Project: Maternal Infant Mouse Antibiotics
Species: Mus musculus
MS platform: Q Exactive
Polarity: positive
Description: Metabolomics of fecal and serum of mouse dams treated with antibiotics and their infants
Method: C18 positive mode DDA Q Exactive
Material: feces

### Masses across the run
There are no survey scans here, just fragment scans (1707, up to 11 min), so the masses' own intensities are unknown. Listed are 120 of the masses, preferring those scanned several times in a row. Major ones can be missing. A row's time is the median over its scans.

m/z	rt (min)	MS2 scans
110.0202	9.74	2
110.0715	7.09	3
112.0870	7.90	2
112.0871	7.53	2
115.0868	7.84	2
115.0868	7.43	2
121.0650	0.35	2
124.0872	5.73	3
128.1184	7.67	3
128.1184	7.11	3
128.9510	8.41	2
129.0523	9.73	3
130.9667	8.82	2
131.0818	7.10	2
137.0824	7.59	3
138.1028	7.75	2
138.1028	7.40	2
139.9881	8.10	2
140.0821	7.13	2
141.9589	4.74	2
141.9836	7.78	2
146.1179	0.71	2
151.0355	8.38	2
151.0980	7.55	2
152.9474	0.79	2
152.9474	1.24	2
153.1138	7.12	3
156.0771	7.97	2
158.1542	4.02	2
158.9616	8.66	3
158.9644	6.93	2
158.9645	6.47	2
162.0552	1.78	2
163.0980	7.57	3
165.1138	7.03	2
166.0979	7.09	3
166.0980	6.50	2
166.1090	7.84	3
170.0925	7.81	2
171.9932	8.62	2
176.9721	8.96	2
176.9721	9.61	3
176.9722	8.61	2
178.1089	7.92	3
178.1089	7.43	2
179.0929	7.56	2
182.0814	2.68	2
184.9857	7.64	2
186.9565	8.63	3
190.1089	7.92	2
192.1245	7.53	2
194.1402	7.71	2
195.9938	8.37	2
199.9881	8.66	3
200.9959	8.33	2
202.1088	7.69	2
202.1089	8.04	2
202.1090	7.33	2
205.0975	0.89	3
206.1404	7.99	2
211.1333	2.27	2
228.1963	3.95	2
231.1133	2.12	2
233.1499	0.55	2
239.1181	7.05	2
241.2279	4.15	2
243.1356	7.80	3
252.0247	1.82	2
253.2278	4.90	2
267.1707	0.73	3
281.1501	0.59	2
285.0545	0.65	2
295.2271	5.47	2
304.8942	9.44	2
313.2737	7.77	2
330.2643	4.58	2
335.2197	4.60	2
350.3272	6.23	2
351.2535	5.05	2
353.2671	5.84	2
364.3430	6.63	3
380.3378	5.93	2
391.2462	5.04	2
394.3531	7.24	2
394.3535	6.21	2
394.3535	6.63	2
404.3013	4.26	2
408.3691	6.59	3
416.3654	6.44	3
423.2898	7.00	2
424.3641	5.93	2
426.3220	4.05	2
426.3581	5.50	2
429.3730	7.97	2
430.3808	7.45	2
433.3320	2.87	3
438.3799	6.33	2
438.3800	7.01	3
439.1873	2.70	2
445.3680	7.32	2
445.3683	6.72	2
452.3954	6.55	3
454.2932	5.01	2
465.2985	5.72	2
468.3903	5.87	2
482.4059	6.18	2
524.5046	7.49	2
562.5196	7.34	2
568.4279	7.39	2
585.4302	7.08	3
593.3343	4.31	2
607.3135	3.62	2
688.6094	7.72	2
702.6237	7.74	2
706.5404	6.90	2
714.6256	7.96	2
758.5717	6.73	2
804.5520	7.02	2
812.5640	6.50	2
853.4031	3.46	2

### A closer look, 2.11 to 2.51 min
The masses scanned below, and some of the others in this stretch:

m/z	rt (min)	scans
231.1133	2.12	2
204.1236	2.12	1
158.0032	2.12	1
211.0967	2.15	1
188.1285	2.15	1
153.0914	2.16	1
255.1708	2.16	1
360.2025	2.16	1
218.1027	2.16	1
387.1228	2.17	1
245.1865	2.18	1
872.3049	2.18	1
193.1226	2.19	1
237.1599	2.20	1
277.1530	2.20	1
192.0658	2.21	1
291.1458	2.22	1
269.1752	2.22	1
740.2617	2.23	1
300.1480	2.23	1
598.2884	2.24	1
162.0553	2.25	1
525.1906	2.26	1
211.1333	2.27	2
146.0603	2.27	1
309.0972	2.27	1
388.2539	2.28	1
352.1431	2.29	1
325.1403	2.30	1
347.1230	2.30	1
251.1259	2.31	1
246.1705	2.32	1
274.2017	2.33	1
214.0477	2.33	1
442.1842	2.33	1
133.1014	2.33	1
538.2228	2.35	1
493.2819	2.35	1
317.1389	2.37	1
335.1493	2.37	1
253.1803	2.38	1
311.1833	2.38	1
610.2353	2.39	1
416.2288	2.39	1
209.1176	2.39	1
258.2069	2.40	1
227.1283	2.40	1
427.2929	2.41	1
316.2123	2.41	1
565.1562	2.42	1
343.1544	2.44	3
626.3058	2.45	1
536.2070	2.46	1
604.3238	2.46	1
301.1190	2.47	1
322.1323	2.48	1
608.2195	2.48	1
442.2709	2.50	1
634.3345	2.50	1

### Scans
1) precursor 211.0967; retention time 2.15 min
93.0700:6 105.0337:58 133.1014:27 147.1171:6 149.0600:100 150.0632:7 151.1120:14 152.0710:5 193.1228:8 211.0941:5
Tentatively 2-(2-Hydroxyethoxy)ethyl benzoate, O=C(OCCOCCO)c1ccccc1 or a related isomer (C11H14O4, [M+H]+). Confidence 0.51.
Ranked candidates for C11H14O4 [M+H]+:
  2-(2-Hydroxyethoxy)ethyl benzoate, O=C(OCCOCCO)c1ccccc1 (33%)
  not listed (67%)
Assigned peaks:
  93.0700: C7H9+
  105.0337: C7H5O+
  133.1014: C10H13+ (loss of CH2O4)
  149.0600: C9H9O2+ (loss of C2H6O2)

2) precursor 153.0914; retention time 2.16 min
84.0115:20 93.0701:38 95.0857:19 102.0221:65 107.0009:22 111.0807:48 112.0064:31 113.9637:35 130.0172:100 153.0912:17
Ion C9H13O2+, likely [M+H]+ of C9H12O2; structure open. Some main peaks are unassigned, so the spectrum may be mixed.

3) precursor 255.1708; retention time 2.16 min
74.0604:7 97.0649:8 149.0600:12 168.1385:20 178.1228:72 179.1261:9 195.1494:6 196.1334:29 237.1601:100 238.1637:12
Ion formula probably C13H23N2O3+. Confidence 0.70.
Assigned peaks:
  74.0604: C3H8NO+
  97.0649: C6H9O+
  168.1385: C10H18NO+ (loss of C3H5NO2)
  178.1228: C11H16NO+ (loss of C2H7NO2)
  195.1494: C11H19N2O+ (loss of C2H4O2)
  196.1334: C11H18NO2+ (loss of C2H5NO)
  237.1601: C13H21N2O2+ (loss of H2O)

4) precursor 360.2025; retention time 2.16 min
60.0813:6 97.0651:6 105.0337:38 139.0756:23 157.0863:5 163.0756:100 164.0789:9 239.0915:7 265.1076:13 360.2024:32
Composition C17H30NO7+; not identified further. This scan alone may not settle the call. Confidence 0.96.
Assigned peaks:
  60.0813: C3H10N+
  97.0651: C6H9O+
  105.0337: C7H5O+
  139.0756: C8H11O2+
  157.0863: C8H13O3+
  163.0756: C10H11O2+
  265.1076: C14H17O5+
  360.2024: precursor

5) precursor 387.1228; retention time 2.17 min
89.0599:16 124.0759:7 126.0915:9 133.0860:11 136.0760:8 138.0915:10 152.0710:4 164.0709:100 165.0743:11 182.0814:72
Candidate ion formulas, none certain: C16H23N2O7S+ 0.71. Top candidate: [M+H]+ of C16H22N2O7S. Assuming C16H23N2O7S+: fragments: 182.0814 C9H12NO3+, 164.0709 C9H10NO2+, 138.0915 C8H12NO+, 136.0760 C8H10NO+, 133.0860 C6H13O3+, 126.0915 C7H12NO+, 124.0759 C7H10NO+, 89.0599 C4H9O2+. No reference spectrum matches.

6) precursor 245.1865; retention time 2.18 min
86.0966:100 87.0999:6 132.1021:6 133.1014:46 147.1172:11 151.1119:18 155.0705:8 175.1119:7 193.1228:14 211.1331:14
Ion C12H25N2O3+, likely [M+H]+ of C12H24N2O3; structure open. Confidence 0.90.
Ranked candidates for C12H24N2O3 [M+H]+:
  Leucylleucine, CC(C)CC(N)C(=O)NC(CC(C)C)C(=O)O (23%)
  H-Leu-Ile-OH, CCC(C)C(NC(=O)C(N)CC(C)C)C(=O)O (8%)
  not listed (69%)
Assigned peaks:
  86.0966: C5H12N+
  132.1021: C6H14NO2+
  133.1014: C10H13+
  147.1172: C11H15+
  151.1119: C10H15O+

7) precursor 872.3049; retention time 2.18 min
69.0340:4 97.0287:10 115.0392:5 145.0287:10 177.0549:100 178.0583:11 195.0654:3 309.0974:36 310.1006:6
Ion C35H54NO24+, likely [M+NH4]+ of C35H50O24; structure open. Confidence 0.89.
Assigned peaks:
  97.0287: C5H5O2+
  115.0392: C5H7O3+
  145.0287: C9H5O2+
  177.0549: C10H9O3+
  309.0974: C15H17O7+

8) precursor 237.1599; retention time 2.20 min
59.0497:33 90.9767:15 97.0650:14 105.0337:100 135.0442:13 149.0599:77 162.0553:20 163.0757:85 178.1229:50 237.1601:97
Ion formula probably C13H21N2O2+. Confidence 0.80.
Assigned peaks:
  59.0497: C3H7O+
  97.0650: C6H9O+
  105.0337: C7H5O+
  135.0442: C8H7O2+
  149.0599: C9H9O2+ (loss of C4H12N2)
  163.0757: C10H11O2+ (loss of C3H10N2)
  178.1229: C11H16NO+ (loss of C2H5NO)
  237.1601: precursor

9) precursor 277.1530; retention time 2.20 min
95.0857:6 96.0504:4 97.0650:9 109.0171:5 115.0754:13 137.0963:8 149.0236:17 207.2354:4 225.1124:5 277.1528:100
By mass alone: 137.0963 C9H13O+, 115.0754 C6H11O2+, 97.0650 C6H9O+, 95.0857 C7H11+. Formula: undetermined. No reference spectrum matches.

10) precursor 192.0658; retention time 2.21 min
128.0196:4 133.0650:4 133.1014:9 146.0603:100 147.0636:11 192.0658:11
[M+H]+ of C10H9NO3; best candidate, uncertain: 5-hydroxyindole-3-acetic acid, O=C(O)Cc1c[nH]c2ccc(O)cc12. Confidence 0.56. Likely class: Indoles and derivatives.
Ranked candidates for C10H9NO3 [M+H]+:
  5-hydroxyindole-3-acetic acid, O=C(O)Cc1c[nH]c2ccc(O)cc12 (56%)
  (2-oxo-2,3-dihydro-1H-indol-3-yl)acetic acid, O=C(O)CC1C(O)=Nc2ccccc21 (7%)
  not listed (37%)
Assigned peaks:
  146.0603: C9H8NO+ (loss of CH2O2)
  192.0658: precursor

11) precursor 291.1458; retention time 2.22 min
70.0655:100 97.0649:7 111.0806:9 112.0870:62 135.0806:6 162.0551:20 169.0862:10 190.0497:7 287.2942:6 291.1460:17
Candidate ion formulas, none certain: C14H19N4O3+ 0.62. Top candidate: [M+H]+ of C14H18N4O3. Assuming C14H19N4O3+: fragments: 190.0497 C10H8NO3+, 169.0862 C9H13O3+, 162.0551 C9H8NO2+, 135.0806 C9H11O+, 112.0870 C5H10N3+, 111.0806 C7H11O+, 97.0649 C6H9O+, 70.0655 C4H8N+. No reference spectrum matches.

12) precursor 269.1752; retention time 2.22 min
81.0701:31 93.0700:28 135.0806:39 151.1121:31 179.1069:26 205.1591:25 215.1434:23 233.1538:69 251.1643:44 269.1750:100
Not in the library, but it fragments like Verrucarol (CC1=CC2OC3CC(O)C(C)(C2(CO)CC1)C31CO1) offset by +2.0157 = +H2. 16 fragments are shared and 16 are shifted. Ion C15H25O4+, neutral C15H24O4. The scaffold is a hypothesis.
Assigned peaks:
  81.0701: C6H9+
  93.0700: C7H9+
  135.0806: C9H11O+
  205.1591: C14H21O+ (loss of CH2O2 + H2O)
  215.1434: C15H19O+ (loss of 3 H2O)
  233.1538: C15H21O2+ (loss of 2 H2O)
  251.1643: C15H23O3+ (loss of H2O)
  269.1750: precursor

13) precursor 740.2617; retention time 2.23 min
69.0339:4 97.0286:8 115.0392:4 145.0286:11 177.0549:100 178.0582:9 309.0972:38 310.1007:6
Ion C30H46NO20+, likely [M+NH4]+ of C30H42O20; structure open. Confidence 1.00.
Ranked candidates for C30H42O20 [M+NH4]+:
  COc1cc(C=CC(=O)OCC2OC(OC3C(O)COC(OC4COC(OC5COC(O)C(O)C5O)C(O)C4O)C3O)C(O)C2O)ccc1O (9%)
  COc1cc(C=CC(=O)OCC2OC(OC3C(O)COC(OC4COC(O)C(O)C4O)C3O)C(OC3OCC(O)C(O)C3O)C2O)ccc1O (7%)
  COc1cc(C=CC(=O)OCC2OC(OC3C(OC4OCC(O)C(O)C4O)COC(OC(CO)C(O)C(O)C=O)C3O)C(O)C2O)ccc1O (4%)
  not listed (80%)
Assigned peaks:
  97.0286: C5H5O2+
  115.0392: C5H7O3+
  145.0286: C9H5O2+
  177.0549: C10H9O3+
  309.0972: C15H17O7+

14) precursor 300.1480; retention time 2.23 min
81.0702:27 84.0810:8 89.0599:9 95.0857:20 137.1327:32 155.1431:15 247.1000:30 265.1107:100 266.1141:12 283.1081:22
Ion formula probably C11H26NO6S+. Confidence 0.73.
Assigned peaks:
  81.0702: C6H9+
  89.0599: C4H9O2+
  95.0857: C7H11+
  137.1327: C10H17+
  155.1431: C10H19O+
  247.1000: C11H19O4S+ (loss of 2 H2O + NH3)
  265.1107: C11H21O5S+ (loss of H2O + NH3)

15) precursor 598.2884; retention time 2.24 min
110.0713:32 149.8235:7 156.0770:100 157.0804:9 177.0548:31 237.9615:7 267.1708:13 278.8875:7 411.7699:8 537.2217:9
By mass alone: 156.0770 C6H10N3O2+, 110.0713 C5H8N3+. Often a marker: 110.0713 (histidine immonium); isomers are possible. Formula: undetermined. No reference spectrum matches.

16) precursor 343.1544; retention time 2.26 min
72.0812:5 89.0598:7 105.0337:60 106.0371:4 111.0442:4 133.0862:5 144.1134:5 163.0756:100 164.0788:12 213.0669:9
[M+H]+ of C20H22O5; probably Di(propylene glycol) dibenzoate, CC(COCC(C)OC(=O)c1ccccc1)OC(=O)c1ccccc1 or a near isomer. This scan alone may not settle the call. Confidence 0.84.
Ranked candidates for C20H22O5 [M+H]+:
  Di(propylene glycol) dibenzoate, CC(COCC(C)OC(=O)c1ccccc1)OC(=O)c1ccccc1 (43%)
  2-(2-benzoyloxypropoxy)propyl benzoate, CC(COC(=O)c1ccccc1)OCC(C)OC(=O)c1ccccc1 (14%)
  3-(3-benzoyloxypropoxy)propyl benzoate, O=C(OCCCOCCCOC(=O)c1ccccc1)c1ccccc1 (7%)
  2-(1-benzoyloxypropan-2-yloxy)propyl benzoate, CC(COC(=O)c1ccccc1)OC(C)COC(=O)c1ccccc1 (4%)
  not listed (32%)
Assigned peaks:
  105.0337: C7H5O+
  111.0442: C6H7O2+
  163.0756: C10H11O2+

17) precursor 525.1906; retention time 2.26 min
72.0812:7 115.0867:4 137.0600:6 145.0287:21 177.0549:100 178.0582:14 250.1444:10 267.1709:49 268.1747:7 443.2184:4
By mass alone: 137.0600 C8H9O2+, 72.0812 C4H10N+. Candidate ion formulas, none certain: C24H33N2O9S+ 0.29. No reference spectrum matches.

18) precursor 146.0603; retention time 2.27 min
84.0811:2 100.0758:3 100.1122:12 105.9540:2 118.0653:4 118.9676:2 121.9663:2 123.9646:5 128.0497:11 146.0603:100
Composition C9H8NO+; not identified further.

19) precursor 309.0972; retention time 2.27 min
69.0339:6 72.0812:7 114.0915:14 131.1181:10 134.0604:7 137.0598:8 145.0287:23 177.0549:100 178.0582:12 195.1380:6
Composition C15H17O7+; not identified further. Confidence 0.95.
Assigned peaks:
  69.0339: C4H5O+
  137.0598: C8H9O2+
  145.0287: C9H5O2+
  177.0549: C10H9O3+

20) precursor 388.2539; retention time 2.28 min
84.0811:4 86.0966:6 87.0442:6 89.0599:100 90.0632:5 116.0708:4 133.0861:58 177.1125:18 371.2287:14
[M+NH4]+ of C16H34O9, probably Octaethylene glycol, OCCOCCOCCOCCOCCOCCOCCOCCO. Confidence 0.90. Likely class: Organooxygen compounds.
Ranked candidates for C16H34O9 [M+NH4]+:
  Octaethylene glycol, OCCOCCOCCOCCOCCOCCOCCOCCO (90%)
  not listed (10%)
Assigned peaks:
  87.0442: C4H7O2+
  89.0599: C4H9O2+ (*CCOCCO)
  133.0861: C6H13O3+ (*CCOCCOCCO)
  177.1125: C8H17O4+ (*CCOCCOCCOCCO)
  371.2287: C16H35O9+ (loss of NH3)

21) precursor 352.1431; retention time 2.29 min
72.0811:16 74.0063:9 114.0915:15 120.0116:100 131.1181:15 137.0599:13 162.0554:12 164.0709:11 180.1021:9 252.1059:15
Ion C14H26NO7S+, likely [M+H]+ of C14H25NO7S; structure open. This scan alone may not settle the call. Confidence 0.80.
Assigned peaks:
  72.0811: C4H10N+
  74.0063: C2H4NS+
  114.0915: C6H12NO+
  120.0116: C3H6NO2S+
  137.0599: C8H9O2+
  162.0554: C9H8NO2+
  164.0709: C9H10NO2+
  180.1021: C10H14NO2+
  252.1059: C13H18NO2S+

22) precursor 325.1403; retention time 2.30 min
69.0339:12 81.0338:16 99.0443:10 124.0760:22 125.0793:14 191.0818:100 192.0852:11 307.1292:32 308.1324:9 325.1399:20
[M+H]+ of C15H20N2O6, probably Quinoxalinedione + 2Methyl +, Cc1cc2[nH]c(=O)c(=O)n(CC(O)C(O)C(O)CO)c2cc1C. Confidence 0.80. Likely class: Diazanaphthalenes.
Ranked candidates for C15H20N2O6 [M+H]+:
  Quinoxalinedione + 2Methyl +, Cc1cc2[nH]c(=O)c(=O)n(CC(O)C(O)C(O)CO)c2cc1C (80%)
  not listed (20%)
Assigned peaks:
  69.0339: C4H5O+
  81.0338: C5H5O+
  99.0443: C5H7O2+
  124.0760: C7H10NO+
  191.0818: C10H11N2O2+ (*n1c(=O)c(=O)[nH]c2cc(C)c(C)cc21)
  307.1292: C15H19N2O5+ (loss of H2O)
  325.1399: precursor

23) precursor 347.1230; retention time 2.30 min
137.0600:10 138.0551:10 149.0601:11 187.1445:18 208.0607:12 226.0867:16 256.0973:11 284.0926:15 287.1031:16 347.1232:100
Appears at about the same time as scan 22, and the two masses fit one molecule, C15H20N2O6, as [M+H]+ there and [M+Na]+ here. Without that clue: Ion formula probably C17H19N2O6+. This scan alone may not settle the call. Confidence 0.75.
Assigned peaks:
  137.0600: C8H9O2+
  138.0551: C7H8NO2+
  149.0601: C9H9O2+
  208.0607: C10H10NO4+
  226.0867: C14H12NO2+
  256.0973: C15H14NO3+ (loss of C2H5NO3)
  284.0926: C16H14NO4+ (loss of CH5NO2)
  287.1031: C15H15N2O4+ (loss of C2H4O2)
  347.1232: precursor

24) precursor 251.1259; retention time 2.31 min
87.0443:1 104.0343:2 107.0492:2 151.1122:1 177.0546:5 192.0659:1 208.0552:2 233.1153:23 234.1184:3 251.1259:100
Ion C12H20NaO4+, likely [M+Na]+ of C12H20O4; structure open. Confidence 0.91.
Assigned peaks:
  87.0443: C4H7O2+
  107.0492: C7H7O+
  151.1122: C10H15O+
  233.1153: C12H18NaO3+ (loss of H2O)
  251.1259: precursor

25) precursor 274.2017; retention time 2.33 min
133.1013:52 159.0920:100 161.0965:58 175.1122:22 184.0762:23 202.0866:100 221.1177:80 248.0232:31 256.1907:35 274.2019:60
Ion formula probably C14H28NO4+. This scan alone may not settle the call. Some main peaks are unassigned, so the spectrum may be mixed.

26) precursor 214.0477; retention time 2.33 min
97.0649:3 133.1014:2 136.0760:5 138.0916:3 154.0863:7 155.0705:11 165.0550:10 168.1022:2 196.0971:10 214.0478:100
Ion formula probably C10H9NNaO3+. This ion alone may not settle the call.

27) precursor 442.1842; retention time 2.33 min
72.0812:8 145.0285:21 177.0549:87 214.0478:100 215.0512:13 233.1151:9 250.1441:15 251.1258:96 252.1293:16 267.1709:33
By mass alone: 72.0812 C4H10N+. Formula: undetermined. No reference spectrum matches.

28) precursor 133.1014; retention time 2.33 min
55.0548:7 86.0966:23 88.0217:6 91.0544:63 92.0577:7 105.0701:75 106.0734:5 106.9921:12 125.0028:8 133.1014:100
Precursor loses C2H4 to 105.0701, C3H6 to 91.0544. By mass alone: 105.0701 C8H9+, 91.0544 C7H7+, 55.0548 C4H7+. Often a marker: 91.0544 (benzyl or tropylium); isomers are possible. Formula: undetermined. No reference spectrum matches.

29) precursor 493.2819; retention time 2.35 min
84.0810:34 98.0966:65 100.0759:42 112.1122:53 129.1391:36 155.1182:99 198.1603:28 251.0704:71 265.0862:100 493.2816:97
Tentatively O=C1C2c3cc(ccc3OC2c2ccc(O)cc2)C2CC(O)=NCCCN1CCCCNCCCN2 or a related isomer (C28H36N4O4, [M+H]+). Confidence 0.52.
Ranked candidates for C28H36N4O4 [M+H]+:
  O=C1C2c3cc(ccc3OC2c2ccc(O)cc2)C2CC(O)=NCCCN1CCCCNCCCN2 (37%)
  O=C1CC2NCCCCNCCCN(CCCN1)C(=O)C1c3cc2ccc3OC1c1ccc(O)cc1 (8%)
  O=C1CC2NCCCNCCCCN(CCCN1)C(=O)C=Cc1ccc(O)c(c1)Oc1ccc2cc1 (8%)
  O=C1CC2NCCCNCCCCN(CCCN1)C(=O)C1c3c(cccc32)OC1c1ccc(O)cc1 (6%)
  not listed (41%)
Assigned peaks:
  84.0810: C5H10N+
  98.0966: C6H12N+
  100.0759: C5H10NO+
  112.1122: C7H14N+
  129.1391: C7H17N2+
  155.1182: C8H15N2O+
  198.1603: C10H20N3O+
  251.0704: C16H11O3+
  265.0862: C17H13O3+
  493.2816: precursor

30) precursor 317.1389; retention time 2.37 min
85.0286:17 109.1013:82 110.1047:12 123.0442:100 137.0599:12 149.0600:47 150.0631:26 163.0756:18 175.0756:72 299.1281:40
Composition C18H21O5+; not identified further. Confidence 0.92.
Assigned peaks:
  85.0286: C4H5O2+
  109.1013: C8H13+
  123.0442: C7H7O2+
  137.0599: C8H9O2+
  149.0600: C9H9O2+
  163.0756: C10H11O2+
  175.0756: C11H11O2+
  299.1281: C18H19O4+ (loss of H2O)

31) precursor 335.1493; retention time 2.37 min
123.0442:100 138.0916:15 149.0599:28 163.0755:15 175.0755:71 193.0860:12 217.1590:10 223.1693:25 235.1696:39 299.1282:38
Ion C18H23O6+, likely [M+H]+ of C18H22O6; structure open. Confidence 0.76.
Ranked candidates for C18H22O6 [M+H]+:
  OCC(Cc1cc(O)cc(O)c1)C(CO)Cc1cc(O)cc(O)c1 (in silico) (12%)
  OCC(Cc1ccc(O)c(O)c1)C(CO)Cc1ccc(O)c(O)c1 (7%)
  not listed (81%)
Assigned peaks:
  123.0442: C7H7O2+
  149.0599: C9H9O2+
  163.0755: C10H11O2+
  175.0755: C11H11O2+
  193.0860: C11H13O3+
  217.1590: C15H21O+
  235.1696: C15H23O2+ (loss of C3O4)
  299.1282: C18H19O4+ (loss of 2 H2O)

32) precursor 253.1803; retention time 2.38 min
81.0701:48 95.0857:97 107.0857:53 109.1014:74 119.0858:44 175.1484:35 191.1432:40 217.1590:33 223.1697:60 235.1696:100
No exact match. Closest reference: 5-hydroxyculmorin, CC1(C)C(O)CCC2(C)C3C(O)CC2(C)C(O)C31 ([M+H-H2O]+ 237.1849), shifted by +15.9949 (+O). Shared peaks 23, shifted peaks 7. That gives C15H25O3+. The formula is firmer than the structure.
Assigned peaks:
  81.0701: C6H9+
  95.0857: C7H11+
  107.0857: C8H11+
  109.1014: C8H13+
  119.0858: C9H11+
  175.1484: C13H19+ (loss of C2H6O3)
  191.1432: C13H19O+ (loss of C2H6O2)
  217.1590: C15H21O+ (loss of 2 H2O)
  235.1696: C15H23O2+ (loss of H2O)

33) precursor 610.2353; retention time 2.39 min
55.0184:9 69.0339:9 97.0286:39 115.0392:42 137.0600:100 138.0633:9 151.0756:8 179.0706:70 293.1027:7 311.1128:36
Ion C25H40NO16+, likely [M+NH4]+ of C25H36O16; structure open. Confidence 0.97.
Assigned peaks:
  55.0184: C3H3O+
  69.0339: C4H5O+
  97.0286: C5H5O2+
  115.0392: C5H7O3+
  137.0600: C8H9O2+
  151.0756: C9H11O2+
  179.0706: C10H11O3+
  293.1027: C15H17O6+
  311.1128: C15H19O7+

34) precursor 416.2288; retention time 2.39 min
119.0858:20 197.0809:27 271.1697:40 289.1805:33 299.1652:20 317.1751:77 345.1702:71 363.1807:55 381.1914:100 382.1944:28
Ion C20H34NO8+, likely [M+NH4]+ of C20H30O8; structure open. Confidence 0.94.
Assigned peaks:
  119.0858: C9H11+
  197.0809: C10H13O4+
  271.1697: C18H23O2+
  289.1805: C18H25O3+
  299.1652: C19H23O3+
  317.1751: C19H25O4+
  345.1702: C20H25O5+
  363.1807: C20H27O6+ (loss of 2 H2O + NH3)
  381.1914: C20H29O7+ (loss of H2O + NH3)

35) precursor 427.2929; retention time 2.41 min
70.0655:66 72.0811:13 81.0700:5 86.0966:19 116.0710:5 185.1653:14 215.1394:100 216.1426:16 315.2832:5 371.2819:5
Ion C21H39N4O5+, likely [M+H]+ of C21H38N4O5; structure open. Confidence 0.96. Likely class: Polypeptides.
Ranked candidates for C21H38N4O5 [M+H]+:
  CC(C)CC(NC(=O)C(N)C(C)C)C(=O)N1CCCC1C(=O)NC(C(=O)O)C(C)C (15%)
  CCC(C)C(NC(=O)C(N)C(C)C)C(=O)N1CCCC1C(=O)NC(C(=O)O)C(C)C (in silico) (7%)
  not listed (78%)
Assigned peaks:
  70.0655: C4H8N+
  72.0811: C4H10N+
  81.0700: C6H9+
  86.0966: C5H12N+
  116.0710: C5H10NO2+
  185.1653: C10H21N2O+
  215.1394: C10H19N2O3+

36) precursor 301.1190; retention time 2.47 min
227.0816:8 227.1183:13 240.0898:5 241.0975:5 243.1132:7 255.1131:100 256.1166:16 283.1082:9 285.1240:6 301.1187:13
Ion C16H17N2O4+, likely [M+H]+ of C16H16N2O4; structure open. Confidence 0.90.
Assigned peaks:
  227.0816: C13H11N2O2+ (loss of C3H6O2)
  227.1183: C14H15N2O+ (loss of C2H2O3)
  241.0975: C14H13N2O2+ (loss of C2H4O2)
  243.1132: C14H15N2O2+ (loss of C2H2O2)
  255.1131: C15H15N2O2+ (loss of CH2O2)
  283.1082: C16H15N2O3+ (loss of H2O)
  301.1187: precursor

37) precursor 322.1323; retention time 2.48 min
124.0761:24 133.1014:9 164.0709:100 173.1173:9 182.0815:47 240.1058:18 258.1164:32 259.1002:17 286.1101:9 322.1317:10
Ion C13H24NO6S+, likely [M+H]+ of C13H23NO6S; structure open. This scan alone may not settle the call. Confidence 0.92.
Assigned peaks:
  124.0761: C7H10NO+
  133.1014: C10H13+
  164.0709: C9H10NO2+
  173.1173: C9H17O3+
  182.0815: C9H12NO3+
  240.1058: C12H18NO2S+
  258.1164: C12H20NO3S+ (loss of CH2O2 + H2O)
  259.1002: C12H19O4S+ (loss of CH5NO2)
  322.1317: precursor

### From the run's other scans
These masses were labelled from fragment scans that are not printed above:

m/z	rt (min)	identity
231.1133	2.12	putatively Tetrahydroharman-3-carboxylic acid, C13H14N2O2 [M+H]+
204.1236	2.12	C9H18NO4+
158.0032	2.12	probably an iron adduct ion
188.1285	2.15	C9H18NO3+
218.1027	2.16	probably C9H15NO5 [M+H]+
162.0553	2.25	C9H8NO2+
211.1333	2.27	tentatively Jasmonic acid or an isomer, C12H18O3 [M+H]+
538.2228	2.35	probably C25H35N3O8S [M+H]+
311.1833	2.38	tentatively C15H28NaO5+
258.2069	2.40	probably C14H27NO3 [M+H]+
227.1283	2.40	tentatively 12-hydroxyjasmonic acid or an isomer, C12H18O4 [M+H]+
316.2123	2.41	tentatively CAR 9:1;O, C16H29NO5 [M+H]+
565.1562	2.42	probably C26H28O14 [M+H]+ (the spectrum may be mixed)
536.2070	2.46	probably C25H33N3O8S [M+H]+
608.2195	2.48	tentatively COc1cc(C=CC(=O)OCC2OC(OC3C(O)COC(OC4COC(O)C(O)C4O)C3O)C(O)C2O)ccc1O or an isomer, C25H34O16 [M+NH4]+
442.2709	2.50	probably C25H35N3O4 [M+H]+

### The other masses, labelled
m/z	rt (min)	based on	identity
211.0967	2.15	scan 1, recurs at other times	tentatively 2-(2-Hydroxyethoxy)ethyl benzoate or an isomer, C11H14O4 [M+H]+, usually a lab contaminant (perhaps background, or a peak's tail)
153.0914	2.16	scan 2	probably C9H12O2 [M+H]+ (the spectrum may be mixed)
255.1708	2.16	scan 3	tentatively C13H23N2O3+
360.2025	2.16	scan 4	probably C17H30NO7+
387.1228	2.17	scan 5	unknown
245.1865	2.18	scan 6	probably C12H24N2O3 [M+H]+
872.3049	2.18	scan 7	probably C35H50O24 [M+NH4]+
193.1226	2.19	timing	probably [M+H-H2O]+ of the molecule that gives 211.1333 (tentatively Jasmonic acid or an isomer)
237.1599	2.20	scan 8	tentatively C13H21N2O2+
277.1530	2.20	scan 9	unknown
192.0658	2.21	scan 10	tentatively 5-hydroxyindole-3-acetic acid, C10H9NO3 [M+H]+
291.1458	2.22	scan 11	unknown
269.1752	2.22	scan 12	C15H25O4+
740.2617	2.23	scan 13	probably C30H42O20 [M+NH4]+
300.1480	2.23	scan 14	tentatively C11H26NO6S+
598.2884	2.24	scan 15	unknown
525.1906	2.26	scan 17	unknown
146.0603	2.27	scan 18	probably C9H8NO+
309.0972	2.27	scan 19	C15H17O7+
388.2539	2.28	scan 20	likely Octaethylene glycol, C16H34O9 [M+NH4]+, usually a lab contaminant
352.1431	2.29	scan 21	probably C14H25NO7S [M+H]+
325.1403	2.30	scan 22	likely Quinoxalinedione + 2Methyl +, C15H20N2O6 [M+H]+
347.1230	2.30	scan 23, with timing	tentatively C17H19N2O6+, though it may just be [M+Na]+ of the molecule that gives 325.1403 (likely Quinoxalinedione + 2Methyl +)
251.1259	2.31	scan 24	probably C12H20O4 [M+Na]+
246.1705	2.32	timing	probably [M+NH4]+ of the molecule that gives 251.1259 (C12H20O4)
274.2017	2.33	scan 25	tentatively C14H28NO4+ (the spectrum may be mixed)
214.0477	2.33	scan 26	tentatively C10H9NNaO3+
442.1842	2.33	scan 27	unknown
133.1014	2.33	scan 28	unknown
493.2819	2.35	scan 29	tentatively O=C1C2c3cc(ccc3OC2c2ccc(O)cc2)C2CC(O)=NCCCN1CCCCNCCCN2 or an isomer, C28H36N4O4 [M+H]+
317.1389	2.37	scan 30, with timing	probably [M+H-H2O]+ of the molecule that gives 335.1493 (C18H22O6)
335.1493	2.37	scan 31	probably C18H22O6 [M+H]+
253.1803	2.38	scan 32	C15H25O3+
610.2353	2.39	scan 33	probably C25H36O16 [M+NH4]+
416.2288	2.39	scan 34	probably C20H30O8 [M+NH4]+
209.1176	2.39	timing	probably [M+H-H2O]+ of the molecule that gives 227.1283 (tentatively 12-hydroxyjasmonic acid or an isomer)
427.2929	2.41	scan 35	probably C21H38N4O5 [M+H]+
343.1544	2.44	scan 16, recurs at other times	likely Di(propylene glycol) dibenzoate or an isomer, C20H22O5 [M+H]+, usually a lab contaminant (perhaps background, or a peak's tail)
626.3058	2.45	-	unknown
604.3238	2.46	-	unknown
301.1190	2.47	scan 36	probably C16H16N2O4 [M+H]+
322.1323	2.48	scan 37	probably C13H23NO6S [M+H]+
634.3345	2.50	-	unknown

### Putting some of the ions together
- At 2.27 min, 2 masses probably come from one molecule, tentatively Jasmonic acid or an isomer (C12H18O3): 211.1333 [M+H]+ and 193.1226 [M+H-H2O]+.
- At 2.31 min, 2 masses probably come from one molecule, C12H20O4: 251.1259 [M+Na]+ and 246.1705 [M+NH4]+.
- At 2.37 min, 2 masses probably come from one molecule, C18H22O6: 335.1493 [M+H]+ and 317.1389 [M+H-H2O]+.
- At 2.40 min, 2 masses probably come from one molecule, tentatively 12-hydroxyjasmonic acid or an isomer (C12H18O4): 227.1283 [M+H]+ and 209.1176 [M+H-H2O]+.